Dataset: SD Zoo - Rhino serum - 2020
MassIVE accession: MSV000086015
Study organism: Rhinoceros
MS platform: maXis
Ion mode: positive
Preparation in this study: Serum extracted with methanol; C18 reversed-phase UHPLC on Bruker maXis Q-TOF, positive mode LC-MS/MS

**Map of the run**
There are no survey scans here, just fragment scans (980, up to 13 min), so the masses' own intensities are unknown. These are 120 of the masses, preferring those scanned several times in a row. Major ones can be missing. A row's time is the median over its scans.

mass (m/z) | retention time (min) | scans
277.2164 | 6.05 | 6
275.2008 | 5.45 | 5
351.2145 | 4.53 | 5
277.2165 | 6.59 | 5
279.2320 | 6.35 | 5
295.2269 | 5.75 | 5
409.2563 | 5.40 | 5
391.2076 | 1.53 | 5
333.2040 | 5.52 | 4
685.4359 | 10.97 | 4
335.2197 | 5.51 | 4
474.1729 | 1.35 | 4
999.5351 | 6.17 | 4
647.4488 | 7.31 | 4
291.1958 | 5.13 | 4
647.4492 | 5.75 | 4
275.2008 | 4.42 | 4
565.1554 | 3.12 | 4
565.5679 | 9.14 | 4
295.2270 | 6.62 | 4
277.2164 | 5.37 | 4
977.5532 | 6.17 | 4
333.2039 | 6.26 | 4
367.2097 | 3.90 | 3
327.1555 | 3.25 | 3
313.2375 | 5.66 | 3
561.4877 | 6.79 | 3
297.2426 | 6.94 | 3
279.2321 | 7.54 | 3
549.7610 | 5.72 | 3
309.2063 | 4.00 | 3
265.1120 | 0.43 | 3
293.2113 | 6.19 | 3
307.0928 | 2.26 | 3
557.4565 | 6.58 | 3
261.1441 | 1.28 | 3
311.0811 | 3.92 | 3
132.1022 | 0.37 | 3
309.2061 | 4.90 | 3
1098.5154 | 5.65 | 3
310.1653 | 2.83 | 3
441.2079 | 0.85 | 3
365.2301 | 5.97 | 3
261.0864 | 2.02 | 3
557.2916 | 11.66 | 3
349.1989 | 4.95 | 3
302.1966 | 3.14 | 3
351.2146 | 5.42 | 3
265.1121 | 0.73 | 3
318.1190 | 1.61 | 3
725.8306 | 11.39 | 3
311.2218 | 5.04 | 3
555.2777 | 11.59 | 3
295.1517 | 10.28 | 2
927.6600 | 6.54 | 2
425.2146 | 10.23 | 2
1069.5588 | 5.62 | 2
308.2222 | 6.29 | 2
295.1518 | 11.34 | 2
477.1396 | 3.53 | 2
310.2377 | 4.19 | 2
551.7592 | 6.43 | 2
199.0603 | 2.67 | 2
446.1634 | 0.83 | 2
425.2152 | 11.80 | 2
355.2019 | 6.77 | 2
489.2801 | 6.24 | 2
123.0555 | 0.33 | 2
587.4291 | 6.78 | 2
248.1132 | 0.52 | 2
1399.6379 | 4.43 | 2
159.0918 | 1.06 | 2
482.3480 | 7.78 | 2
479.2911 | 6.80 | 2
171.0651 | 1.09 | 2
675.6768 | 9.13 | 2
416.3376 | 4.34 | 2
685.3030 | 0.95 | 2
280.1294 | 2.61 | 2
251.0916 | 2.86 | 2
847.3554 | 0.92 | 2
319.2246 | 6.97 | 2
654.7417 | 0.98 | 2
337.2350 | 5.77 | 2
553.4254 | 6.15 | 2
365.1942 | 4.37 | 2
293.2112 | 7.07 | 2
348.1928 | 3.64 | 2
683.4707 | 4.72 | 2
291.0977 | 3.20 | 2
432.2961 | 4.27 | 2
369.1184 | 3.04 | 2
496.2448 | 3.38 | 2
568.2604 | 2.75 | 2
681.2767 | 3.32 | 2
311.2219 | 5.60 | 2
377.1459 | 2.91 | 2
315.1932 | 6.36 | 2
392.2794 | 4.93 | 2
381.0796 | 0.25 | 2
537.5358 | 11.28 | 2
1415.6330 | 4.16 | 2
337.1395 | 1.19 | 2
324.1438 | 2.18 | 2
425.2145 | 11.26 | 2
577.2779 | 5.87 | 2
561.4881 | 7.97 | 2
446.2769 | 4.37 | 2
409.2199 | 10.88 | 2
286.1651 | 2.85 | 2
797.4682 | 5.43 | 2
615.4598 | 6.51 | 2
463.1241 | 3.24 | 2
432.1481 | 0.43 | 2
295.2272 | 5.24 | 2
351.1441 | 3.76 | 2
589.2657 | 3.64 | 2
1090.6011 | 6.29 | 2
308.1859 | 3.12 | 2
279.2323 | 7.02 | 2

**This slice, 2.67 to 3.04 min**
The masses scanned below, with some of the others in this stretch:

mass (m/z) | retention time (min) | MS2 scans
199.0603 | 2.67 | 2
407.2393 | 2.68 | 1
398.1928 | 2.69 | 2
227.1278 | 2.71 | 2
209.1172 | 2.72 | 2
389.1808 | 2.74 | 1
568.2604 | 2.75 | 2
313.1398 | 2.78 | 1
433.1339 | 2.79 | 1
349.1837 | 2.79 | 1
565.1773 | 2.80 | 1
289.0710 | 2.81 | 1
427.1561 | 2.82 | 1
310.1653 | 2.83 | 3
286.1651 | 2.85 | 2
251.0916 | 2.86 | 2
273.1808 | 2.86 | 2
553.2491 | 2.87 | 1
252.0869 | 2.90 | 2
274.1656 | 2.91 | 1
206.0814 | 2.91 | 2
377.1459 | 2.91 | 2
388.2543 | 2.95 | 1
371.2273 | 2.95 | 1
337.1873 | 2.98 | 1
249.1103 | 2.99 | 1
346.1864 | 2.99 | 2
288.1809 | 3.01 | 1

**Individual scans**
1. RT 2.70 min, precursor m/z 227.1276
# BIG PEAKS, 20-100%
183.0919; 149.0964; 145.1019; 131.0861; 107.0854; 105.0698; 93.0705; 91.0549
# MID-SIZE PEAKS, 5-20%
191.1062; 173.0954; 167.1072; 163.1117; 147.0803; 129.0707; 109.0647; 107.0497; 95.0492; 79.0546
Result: Ion formula C12H19O4+; adduct and structure open. Class: Fatty Acyls.
Peak assignments:
- 167.1072 C10H15O2+
- 163.1117 C11H15O+
- 149.0964 C10H13O+
- 147.0803 C10H11O+
- 145.1019 C11H13+
- 131.0861 C10H11+
- 129.0707 C10H9+
- 109.0647 C7H9O+
- 107.0854 C8H11+
- 107.0497 C7H7O+
- 105.0698 C8H9+
- 95.0492 C6H7O+
- 93.0705 C7H9+
- 91.0549 C7H7+
- 79.0546 C6H7+

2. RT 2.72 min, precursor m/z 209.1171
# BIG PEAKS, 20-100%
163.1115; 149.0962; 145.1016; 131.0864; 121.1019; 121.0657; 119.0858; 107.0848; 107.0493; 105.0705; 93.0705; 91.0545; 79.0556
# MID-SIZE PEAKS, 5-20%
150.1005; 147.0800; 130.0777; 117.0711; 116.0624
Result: Ion formula C12H17O3+; adduct and structure open.
Peak assignments:
- 163.1115 C11H15O+
- 149.0962 C10H13O+
- 147.0800 C10H11O+
- 145.1016 C11H13+
- 131.0864 C10H11+
- 130.0777 C10H10+•
- 121.1019 C9H13+
- 121.0657 C8H9O+
- 119.0858 C9H11+
- 117.0711 C9H9+
- 116.0624 C9H8+•
- 107.0493 C7H7O+
- 105.0705 C8H9+
- 93.0705 C7H9+
- 91.0545 C7H7+

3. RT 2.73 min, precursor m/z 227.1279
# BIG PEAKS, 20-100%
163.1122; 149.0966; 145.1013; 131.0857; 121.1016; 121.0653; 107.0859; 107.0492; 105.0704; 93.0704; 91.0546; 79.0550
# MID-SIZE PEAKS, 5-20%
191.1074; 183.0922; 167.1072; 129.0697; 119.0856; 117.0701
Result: Putatively 12-hydroxyjasmonic acid (C12H18O4, [M+H]+): O=C1CCC(CC(=O)O)C1CC=CCCO.
Peak assignments:
- 191.1074 C12H15O2+
- 167.1072 C10H15O2+ (*C1CCC(=O)C1CC=CCCO)
- 163.1122 C11H15O+
- 149.0966 C10H13O+
- 145.1013 C11H13+
- 131.0857 C10H11+
- 129.0697 C10H9+
- 121.1016 C9H13+
- 121.0653 C8H9O+
- 119.0856 C9H11+
- 117.0701 C9H9+
- 107.0859 C8H11+
- 107.0492 C7H7O+
- 105.0704 C8H9+
- 93.0704 C7H9+
- 91.0546 C7H7+
- 79.0550 C6H7+

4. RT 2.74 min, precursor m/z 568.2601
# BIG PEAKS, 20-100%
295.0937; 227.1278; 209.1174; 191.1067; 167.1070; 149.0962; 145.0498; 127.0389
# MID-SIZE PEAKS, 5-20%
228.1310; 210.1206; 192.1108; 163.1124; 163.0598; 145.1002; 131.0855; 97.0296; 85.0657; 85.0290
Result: Ion C24H42NO14+, likely [M+NH4]+ of C24H38O14; structure open.
Chance of each structure for C24H38O14 [M+NH4]+:
- O=C(O)CC1CCC(=O)C1CC=CCCOC1OC(COC2OC(CO)C(O)C(O)C2O)C(O)C(O)C1O (in silico) 6%
- O=C(O)CC1CCC(=O)C1CC=CCCOC1OC(CO)C(O)C(O)C1OC1OC(CO)C(O)C(O)C1O (in silico) 4%
- CC=CC(CC1C(=O)CCC1CC(=O)O)OC1OC(CO)C(OC2OC(CO)C(O)C(O)C2O)C(O)C1O 3%
- something else 87%
Peak assignments:
- 227.1278 C12H19O4+
- 209.1174 C12H17O3+
- 191.1067 C12H15O2+
- 167.1070 C10H15O2+
- 163.1124 C11H15O+
- 163.0598 C6H11O5+
- 149.0962 C10H13O+
- 145.0498 C6H9O4+
- 131.0855 C10H11+
- 127.0389 C6H7O3+
- 97.0296 C5H5O2+
- 85.0657 C5H9O+
- 85.0290 C4H5O2+

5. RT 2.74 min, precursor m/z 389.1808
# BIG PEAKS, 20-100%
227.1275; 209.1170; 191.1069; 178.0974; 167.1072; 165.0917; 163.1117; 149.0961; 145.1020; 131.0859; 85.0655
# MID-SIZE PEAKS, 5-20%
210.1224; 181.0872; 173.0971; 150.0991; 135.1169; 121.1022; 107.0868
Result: [M+H]+ of C18H28O9; a weak lead is 12:4+3O fatty acyl hexoside, O=C(O)CC1CCC(=O)C1CC=CCCOC1OC(CO)C(O)C(O)C1O or something close to it.
Chance of each structure for C18H28O9 [M+H]+:
- 12:4+3O fatty acyl hexoside, O=C(O)CC1CCC(=O)C1CC=CCCOC1OC(CO)C(O)C(O)C1O 26%
- O=C(O)CC1CCC(=O)C1CC=CCCOC1C(CO)OC(O)C(O)C1O 11%
- CC=CC(CC1C(=O)CCC1CC(=O)O)OC1OC(CO)C(O)C(O)C1O 9%
- O=C(O)CC1CCC(=O)C1CC=CCCOCC1OC(O)C(O)C(O)C1O 6%
- something else 48%
Peak assignments:
- 209.1170 C12H17O3+
- 191.1069 C12H15O2+
- 181.0872 C10H13O3+
- 173.0971 C12H13O+
- 167.1072 C10H15O2+
- 165.0917 C10H13O2+
- 163.1117 C11H15O+
- 149.0961 C10H13O+
- 145.1020 C11H13+
- 135.1169 C10H15+
- 131.0859 C10H11+
- 121.1022 C9H13+
- 107.0868 C8H11+
- 85.0655 C5H9O+

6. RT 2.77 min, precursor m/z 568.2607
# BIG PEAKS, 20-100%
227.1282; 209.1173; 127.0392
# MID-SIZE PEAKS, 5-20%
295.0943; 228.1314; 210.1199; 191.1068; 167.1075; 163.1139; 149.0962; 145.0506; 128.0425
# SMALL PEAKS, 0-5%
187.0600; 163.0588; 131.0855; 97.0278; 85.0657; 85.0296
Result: Ion C24H42NO14+, likely [M+NH4]+ of C24H38O14; structure open.
Peak assignments:
- 227.1282 C12H19O4+
- 209.1173 C12H17O3+
- 191.1068 C12H15O2+
- 167.1075 C10H15O2+
- 149.0962 C10H13O+
- 145.0506 C6H9O4+
- 131.0855 C10H11+
- 127.0392 C6H7O3+
- 85.0657 C5H9O+
- 85.0296 C4H5O2+

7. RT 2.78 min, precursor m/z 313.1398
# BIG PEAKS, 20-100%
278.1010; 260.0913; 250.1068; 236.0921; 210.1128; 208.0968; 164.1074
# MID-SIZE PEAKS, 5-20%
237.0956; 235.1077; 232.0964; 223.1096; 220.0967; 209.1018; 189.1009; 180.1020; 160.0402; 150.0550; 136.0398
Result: Ion C14H21N2O6+, likely [M+H]+ of C14H20N2O6; structure open.
Peak assignments:
- 236.0921 C12H14NO4+
- 235.1077 C12H15N2O3+
- 220.0967 C12H14NO3+
- 210.1128 C11H16NO3+
- 208.0968 C11H14NO3+
- 180.1020 C10H14NO2+
- 164.1074 C10H14NO+
- 160.0402 C9H6NO2+
- 150.0550 C8H8NO2+
- 136.0398 C7H6NO2+

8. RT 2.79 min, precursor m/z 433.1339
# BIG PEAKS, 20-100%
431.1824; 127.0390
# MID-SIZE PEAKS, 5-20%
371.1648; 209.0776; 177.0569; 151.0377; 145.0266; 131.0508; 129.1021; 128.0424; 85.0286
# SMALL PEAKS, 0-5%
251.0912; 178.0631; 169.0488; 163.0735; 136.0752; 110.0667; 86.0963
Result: Ion C18H25O12+, likely [M+H]+ of C18H24O12; structure open.
Chance of each structure for C18H24O12 [M+H]+:
- Licoagroside B, Cc1occc(=O)c1OC1OC(COC(=O)CC(C)(O)CC(=O)O)C(O)C(O)C1O 10%
- something else 90%
Peak assignments:
- 127.0390 C6H7O3+
- 85.0286 C4H5O2+

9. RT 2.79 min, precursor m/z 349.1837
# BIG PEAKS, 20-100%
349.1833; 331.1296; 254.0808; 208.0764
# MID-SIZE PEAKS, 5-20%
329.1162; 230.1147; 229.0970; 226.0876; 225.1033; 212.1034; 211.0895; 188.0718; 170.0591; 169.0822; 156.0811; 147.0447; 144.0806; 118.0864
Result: Fragments with one fitting formula: 118.0864 C5H12NO2+.

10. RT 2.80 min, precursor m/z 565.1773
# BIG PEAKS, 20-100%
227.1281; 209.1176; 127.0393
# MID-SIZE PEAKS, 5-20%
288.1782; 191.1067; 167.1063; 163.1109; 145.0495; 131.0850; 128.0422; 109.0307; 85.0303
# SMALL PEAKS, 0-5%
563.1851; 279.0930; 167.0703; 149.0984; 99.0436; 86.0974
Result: Ion C23H33O16+, likely [M+H]+ of C23H32O16; structure open.
Chance of each structure for C23H32O16 [M+H]+:
- Cc1occc(=O)c1OC1OC(COC(=O)CC(C)(O)CC(=O)O)C(O)C(O)C1OC1OCC(O)(CO)C1O 40%
- something else 60%
Peak assignments:
- 227.1281 C12H19O4+
- 209.1176 C12H17O3+
- 191.1067 C12H15O2+
- 167.1063 C10H15O2+
- 167.0703 C9H11O3+
- 145.0495 C6H9O4+
- 131.0850 C10H11+
- 127.0393 C6H7O3+

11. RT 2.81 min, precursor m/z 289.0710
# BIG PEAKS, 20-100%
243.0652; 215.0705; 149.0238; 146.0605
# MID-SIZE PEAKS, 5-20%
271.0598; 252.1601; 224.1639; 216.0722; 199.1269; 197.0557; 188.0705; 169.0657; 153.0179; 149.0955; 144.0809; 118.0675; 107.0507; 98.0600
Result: Losses from the precursor: CH2O2 to 243.0652, C2H2O3 to 215.0705. Fragments with one fitting formula: 98.0600 C5H8NO+.

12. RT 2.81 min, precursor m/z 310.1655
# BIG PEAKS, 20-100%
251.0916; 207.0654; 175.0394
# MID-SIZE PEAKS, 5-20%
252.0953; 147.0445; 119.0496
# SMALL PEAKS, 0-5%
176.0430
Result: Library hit: Sinapine; C16H24NO5; [M]+; COc1cc(C=CC(=O)OCC[N+](C)(C)C)cc(OC)c1O. No standard was run, so an isomer is possible.
Peak assignments:
- 251.0916 C13H15O5+ (*CCOC(=O)C=Cc1cc(OC)c(O)c(OC)c1)
- 207.0654 C11H11O4+ (*C(=O)C=Cc1cc(OC)c(O)c(OC)c1)
- 147.0445 C9H7O2+ coumaroyl acylium
- 119.0496 C8H7O+

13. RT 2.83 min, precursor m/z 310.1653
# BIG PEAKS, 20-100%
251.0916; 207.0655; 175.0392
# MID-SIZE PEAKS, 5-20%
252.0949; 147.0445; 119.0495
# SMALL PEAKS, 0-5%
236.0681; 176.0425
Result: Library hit: Sinapine; C16H24NO5; [M]+; C(=CC(=O)OCC[N+](C)(C)C)c1cc(OC)c(O)c(OC)c1. No standard was run, so an isomer is possible.
Peak assignments:
- 251.0916 C13H15O5+ (*CCOC(=O)C=Cc1cc(OC)c(O)c(OC)c1)
- 207.0655 C11H11O4+ (*C(=O)C=Cc1cc(OC)c(O)c(OC)c1)
- 147.0445 C9H7O2+ coumaroyl acylium
- 119.0495 C8H7O+

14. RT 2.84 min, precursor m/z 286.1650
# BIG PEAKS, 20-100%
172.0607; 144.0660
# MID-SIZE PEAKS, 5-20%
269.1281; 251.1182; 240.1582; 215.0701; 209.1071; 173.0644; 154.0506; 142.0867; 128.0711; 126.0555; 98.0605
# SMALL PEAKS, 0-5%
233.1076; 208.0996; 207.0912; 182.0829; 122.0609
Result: Ion formula probably C14H24NO5+.
Peak assignments:
- 172.0607 C7H10NO4+
- 154.0506 C7H8NO3+
- 144.0660 C6H10NO3+
- 142.0867 C7H12NO2+
- 128.0711 C6H10NO2+
- 126.0555 C6H8NO2+
- 122.0609 C7H8NO+
- 98.0605 C5H8NO+

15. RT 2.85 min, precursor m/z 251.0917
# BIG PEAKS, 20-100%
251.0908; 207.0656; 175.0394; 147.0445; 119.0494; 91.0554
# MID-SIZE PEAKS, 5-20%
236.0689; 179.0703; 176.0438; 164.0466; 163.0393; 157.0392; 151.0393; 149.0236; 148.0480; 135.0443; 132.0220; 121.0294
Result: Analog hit: Sinapic acid | COc1cc(C=CC(=O)O)cc(OC)c1O | [M+H]+ | delta +26.0157 | +C2H2. Likely C13H14O5, observed as [M+H]+. Most simply C2H2 more (two carbons and a double bond), position undetermined. The scaffold is a hypothesis.
Peak assignments:
- 251.0908 precursor
- 207.0656 C11H11O4+
- 179.0703 C10H11O3+
- 175.0394 C10H7O3+
- 164.0466 C9H8O3+•
- 151.0393 C8H7O3+
- 149.0236 C8H5O3+
- 147.0445 C9H7O2+
- 135.0443 C8H7O2+
- 121.0294 C7H5O2+
- 119.0494 C8H7O+

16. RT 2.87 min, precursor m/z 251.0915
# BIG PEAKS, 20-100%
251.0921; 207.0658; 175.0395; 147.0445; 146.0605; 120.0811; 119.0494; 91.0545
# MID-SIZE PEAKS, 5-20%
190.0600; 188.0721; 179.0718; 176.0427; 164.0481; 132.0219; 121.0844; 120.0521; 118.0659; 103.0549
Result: Losses from the precursor: C5H8O4 to 119.0494. Fragments with one fitting formula: 120.0811 C8H10N+, 118.0659 C8H8N+, 103.0549 C8H7+, 91.0545 C7H7+.

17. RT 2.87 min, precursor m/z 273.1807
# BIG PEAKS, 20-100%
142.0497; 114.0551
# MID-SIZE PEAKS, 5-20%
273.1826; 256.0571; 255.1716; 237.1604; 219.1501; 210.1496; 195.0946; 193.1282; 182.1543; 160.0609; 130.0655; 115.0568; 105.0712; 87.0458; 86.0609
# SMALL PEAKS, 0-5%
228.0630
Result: Ion formula probably C13H25N2O4+.
Peak assignments:
- 273.1826 precursor
- 255.1716 C13H23N2O3+
- 237.1604 C13H21N2O2+
- 219.1501 C13H19N2O+
- 210.1496 C12H20NO2+
- 182.1543 C11H20NO+
- 160.0609 C6H10NO4+
- 142.0497 C6H8NO3+
- 130.0655 C9H8N+
- 114.0551 C5H8NO2+
- 105.0712 C8H9+
- 86.0609 C4H8NO+

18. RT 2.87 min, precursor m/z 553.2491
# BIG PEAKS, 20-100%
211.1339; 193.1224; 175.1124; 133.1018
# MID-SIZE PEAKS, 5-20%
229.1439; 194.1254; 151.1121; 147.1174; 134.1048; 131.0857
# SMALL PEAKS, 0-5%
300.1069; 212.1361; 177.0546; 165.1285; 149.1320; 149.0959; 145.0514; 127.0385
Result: Ion formula C24H41O14+; adduct and structure open.
Peak assignments:
- 229.1439 C12H21O4+
- 211.1339 C12H19O3+
- 193.1224 C12H17O2+
- 177.0546 C10H9O3+
- 175.1124 C12H15O+
- 165.1285 C11H17O+
- 151.1121 C10H15O+
- 149.1320 C11H17+
- 147.1174 C11H15+
- 133.1018 C10H13+
- 131.0857 C10H11+
- 127.0385 C6H7O3+

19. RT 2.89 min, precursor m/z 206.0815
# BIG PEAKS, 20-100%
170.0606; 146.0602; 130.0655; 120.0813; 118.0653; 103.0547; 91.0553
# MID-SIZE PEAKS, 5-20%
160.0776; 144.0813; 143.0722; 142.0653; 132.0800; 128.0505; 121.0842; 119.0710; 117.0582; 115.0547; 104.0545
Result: Likely Indolelactic acid, O=C(O)C(O)Cc1c[nH]c2ccccc12 (C11H11NO3, [M+H]+).
Chance of each structure for C11H11NO3 [M+H]+:
- Indolelactic acid, O=C(O)C(O)Cc1c[nH]c2ccccc12 83%
- something else 17%
Peak assignments:
- 170.0606 C11H8NO+
- 146.0602 C9H8NO+
- 144.0813 C10H10N+
- 142.0653 C10H8N+
- 130.0655 C9H8N+ indolylmethyl (quinolinium)
- 128.0505 C9H6N+
- 120.0813 C8H10N+
- 118.0653 C8H8N+ (*c1c[nH]c2ccccc12)
- 117.0582 C8H7N+•
- 115.0547 C9H7+
- 103.0547 C8H7+
- 91.0553 C7H7+

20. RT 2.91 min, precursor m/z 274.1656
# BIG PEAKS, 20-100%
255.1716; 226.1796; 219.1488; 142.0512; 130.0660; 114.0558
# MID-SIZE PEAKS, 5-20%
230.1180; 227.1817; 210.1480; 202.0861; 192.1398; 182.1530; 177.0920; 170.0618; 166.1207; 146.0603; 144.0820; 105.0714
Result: Ion formula C13H24NO5+; adduct and structure open. This scan alone may not settle the call.

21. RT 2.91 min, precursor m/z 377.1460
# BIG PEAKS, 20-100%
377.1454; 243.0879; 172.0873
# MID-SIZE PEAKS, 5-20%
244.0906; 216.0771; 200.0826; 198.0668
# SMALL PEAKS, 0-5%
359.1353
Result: C17H20N4O6, seen as [M+H]+. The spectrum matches Riboflavin, Cc1cc2nc3c(=O)[nH]c(=O)nc-3n(CC(O)C(O)C(O)CO)c2cc1C (MSI level 2). A positional isomer or stereoisomer could give the same spectrum.
Peak assignments:
- 377.1454 precursor
- 359.1353 C17H19N4O5+
- 200.0826 C11H10N3O+
- 198.0668 C11H8N3O+
- 172.0873 C10H10N3+

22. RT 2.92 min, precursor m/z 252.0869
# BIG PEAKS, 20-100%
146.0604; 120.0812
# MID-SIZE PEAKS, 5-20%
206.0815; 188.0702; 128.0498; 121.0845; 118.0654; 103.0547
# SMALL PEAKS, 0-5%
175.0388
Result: [M+H]+ of C12H13NO5; best candidate, uncertain: n-carboxyacetyl-d-phenylalanine, O=C(O)CC(=O)NC(Cc1ccccc1)C(=O)O.
Chance of each structure for C12H13NO5 [M+H]+:
- n-carboxyacetyl-d-phenylalanine, O=C(O)CC(=O)NC(Cc1ccccc1)C(=O)O 52%
- something else 48%
Peak assignments:
- 206.0815 C11H12NO3+
- 146.0604 C9H8NO+
- 128.0498 C9H6N+
- 120.0812 C8H10N+
- 118.0654 C8H8N+
- 103.0547 C8H7+

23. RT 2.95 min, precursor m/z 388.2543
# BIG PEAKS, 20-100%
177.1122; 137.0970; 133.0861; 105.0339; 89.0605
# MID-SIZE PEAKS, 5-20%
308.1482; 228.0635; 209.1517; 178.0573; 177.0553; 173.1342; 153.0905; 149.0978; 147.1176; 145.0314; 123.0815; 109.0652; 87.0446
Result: Likely Octaethylene glycol, OCCOCCOCCOCCOCCOCCOCCOCCO (C16H34O9, [M+NH4]+).
Chance of each structure for C16H34O9 [M+NH4]+:
- Octaethylene glycol, OCCOCCOCCOCCOCCOCCOCCOCCO 81%
- something else 19%
Peak assignments:
- 177.1122 C8H17O4+ (*CCOCCOCCOCCO)
- 177.0553 C10H9O3+
- 153.0905 C9H13O2+
- 147.1176 C11H15+
- 137.0970 C9H13O+
- 133.0861 C6H13O3+ (*CCOCCOCCO)
- 123.0815 C8H11O+
- 109.0652 C7H9O+
- 105.0339 C7H5O+
- 89.0605 C4H9O2+ (*CCOCCO)
- 87.0446 C4H7O2+

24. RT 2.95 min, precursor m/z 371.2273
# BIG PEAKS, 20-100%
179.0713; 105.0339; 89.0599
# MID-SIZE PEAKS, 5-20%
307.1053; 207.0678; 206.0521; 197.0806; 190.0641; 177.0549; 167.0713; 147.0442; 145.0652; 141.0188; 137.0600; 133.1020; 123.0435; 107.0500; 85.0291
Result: Comes out with scan 23, and together they fit one molecule, C16H34O9, as [M+NH4]+ there and [M+H]+ here. That would make the ion C16H35O9+.
Peak assignments:
- 197.0806 C10H13O4+
- 179.0713 C10H11O3+
- 177.0549 C10H9O3+
- 167.0713 C9H11O3+
- 147.0442 C9H7O2+
- 145.0652 C10H9O+
- 141.0188 C6H5O4+
- 137.0600 C8H9O2+
- 133.1020 C10H13+
- 123.0435 C7H7O2+
- 107.0500 C7H7O+
- 105.0339 C7H5O+
- 89.0599 C4H9O2+
- 85.0291 C4H5O2+

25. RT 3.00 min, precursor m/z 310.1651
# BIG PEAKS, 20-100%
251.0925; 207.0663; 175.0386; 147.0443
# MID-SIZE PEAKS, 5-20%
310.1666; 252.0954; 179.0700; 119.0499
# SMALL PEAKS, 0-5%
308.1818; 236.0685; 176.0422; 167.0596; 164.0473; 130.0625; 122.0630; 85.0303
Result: [M]+ of C16H24NO5. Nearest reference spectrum Sinapine, COc1cc(C=CC(=O)OCC[N+](C)(C)C)cc(OC)c1O; the fit is partial, so an isomer is as likely.
Peak assignments:
- 310.1666 precursor
- 251.0925 C13H15O5+
- 207.0663 C11H11O4+
- 179.0700 C10H11O3+
- 147.0443 C9H7O2+
- 119.0499 C8H7O+

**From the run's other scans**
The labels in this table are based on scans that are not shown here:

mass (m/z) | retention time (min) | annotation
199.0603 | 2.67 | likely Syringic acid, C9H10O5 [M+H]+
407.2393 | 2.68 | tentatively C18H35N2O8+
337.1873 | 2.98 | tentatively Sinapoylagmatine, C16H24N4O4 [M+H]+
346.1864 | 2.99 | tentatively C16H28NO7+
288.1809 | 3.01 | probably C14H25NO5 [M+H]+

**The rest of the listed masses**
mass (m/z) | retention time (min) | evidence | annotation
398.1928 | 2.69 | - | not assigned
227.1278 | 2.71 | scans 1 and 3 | putatively 12-hydroxyjasmonic acid, C12H18O4 [M+H]+
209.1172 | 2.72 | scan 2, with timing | probably [M+H-H2O]+ of the molecule that gives 227.1278 (putatively 12-hydroxyjasmonic acid)
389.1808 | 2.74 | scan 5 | tentatively 12:4+3O fatty acyl hexoside or an isomer, C18H28O9 [M+H]+
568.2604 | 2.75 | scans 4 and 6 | probably C24H38O14 [M+NH4]+
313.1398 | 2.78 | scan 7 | probably C14H20N2O6 [M+H]+
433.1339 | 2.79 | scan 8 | probably C18H24O12 [M+H]+
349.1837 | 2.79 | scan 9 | not assigned
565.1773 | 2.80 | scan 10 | probably C23H32O16 [M+H]+
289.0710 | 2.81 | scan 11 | not assigned
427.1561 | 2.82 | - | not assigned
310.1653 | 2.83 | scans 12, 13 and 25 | putatively Sinapine, C16H24NO5 [M]+
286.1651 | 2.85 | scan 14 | tentatively C14H24NO5+
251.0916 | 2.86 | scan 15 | probably C13H14O5 [M+H]+
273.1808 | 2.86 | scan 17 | tentatively C13H25N2O4+
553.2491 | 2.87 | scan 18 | C24H41O14+
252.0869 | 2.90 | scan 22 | tentatively n-carboxyacetyl-d-phenylalanine, C12H13NO5 [M+H]+
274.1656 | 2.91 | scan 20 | probably C13H24NO5+
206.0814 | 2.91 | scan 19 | likely Indolelactic acid, C11H11NO3 [M+H]+
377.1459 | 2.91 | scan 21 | putatively Riboflavin, C17H20N4O6 [M+H]+
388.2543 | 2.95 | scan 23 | likely Octaethylene glycol, C16H34O9 [M+NH4]+, usually a lab contaminant
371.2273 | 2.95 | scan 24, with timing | probably [M+H]+ of the molecule that gives 388.2543 (likely Octaethylene glycol), usually a lab contaminant
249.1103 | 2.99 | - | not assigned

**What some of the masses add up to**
- At 2.71 min, 2 masses probably come from one molecule, putatively 12-hydroxyjasmonic acid (C12H18O4): 227.1278 [M+H]+ and 209.1172 [M+H-H2O]+.
- At 2.95 min, 2 masses probably come from one molecule, likely Octaethylene glycol (C16H34O9), usually a lab contaminant: 388.2543 [M+NH4]+ and 371.2273 [M+H]+.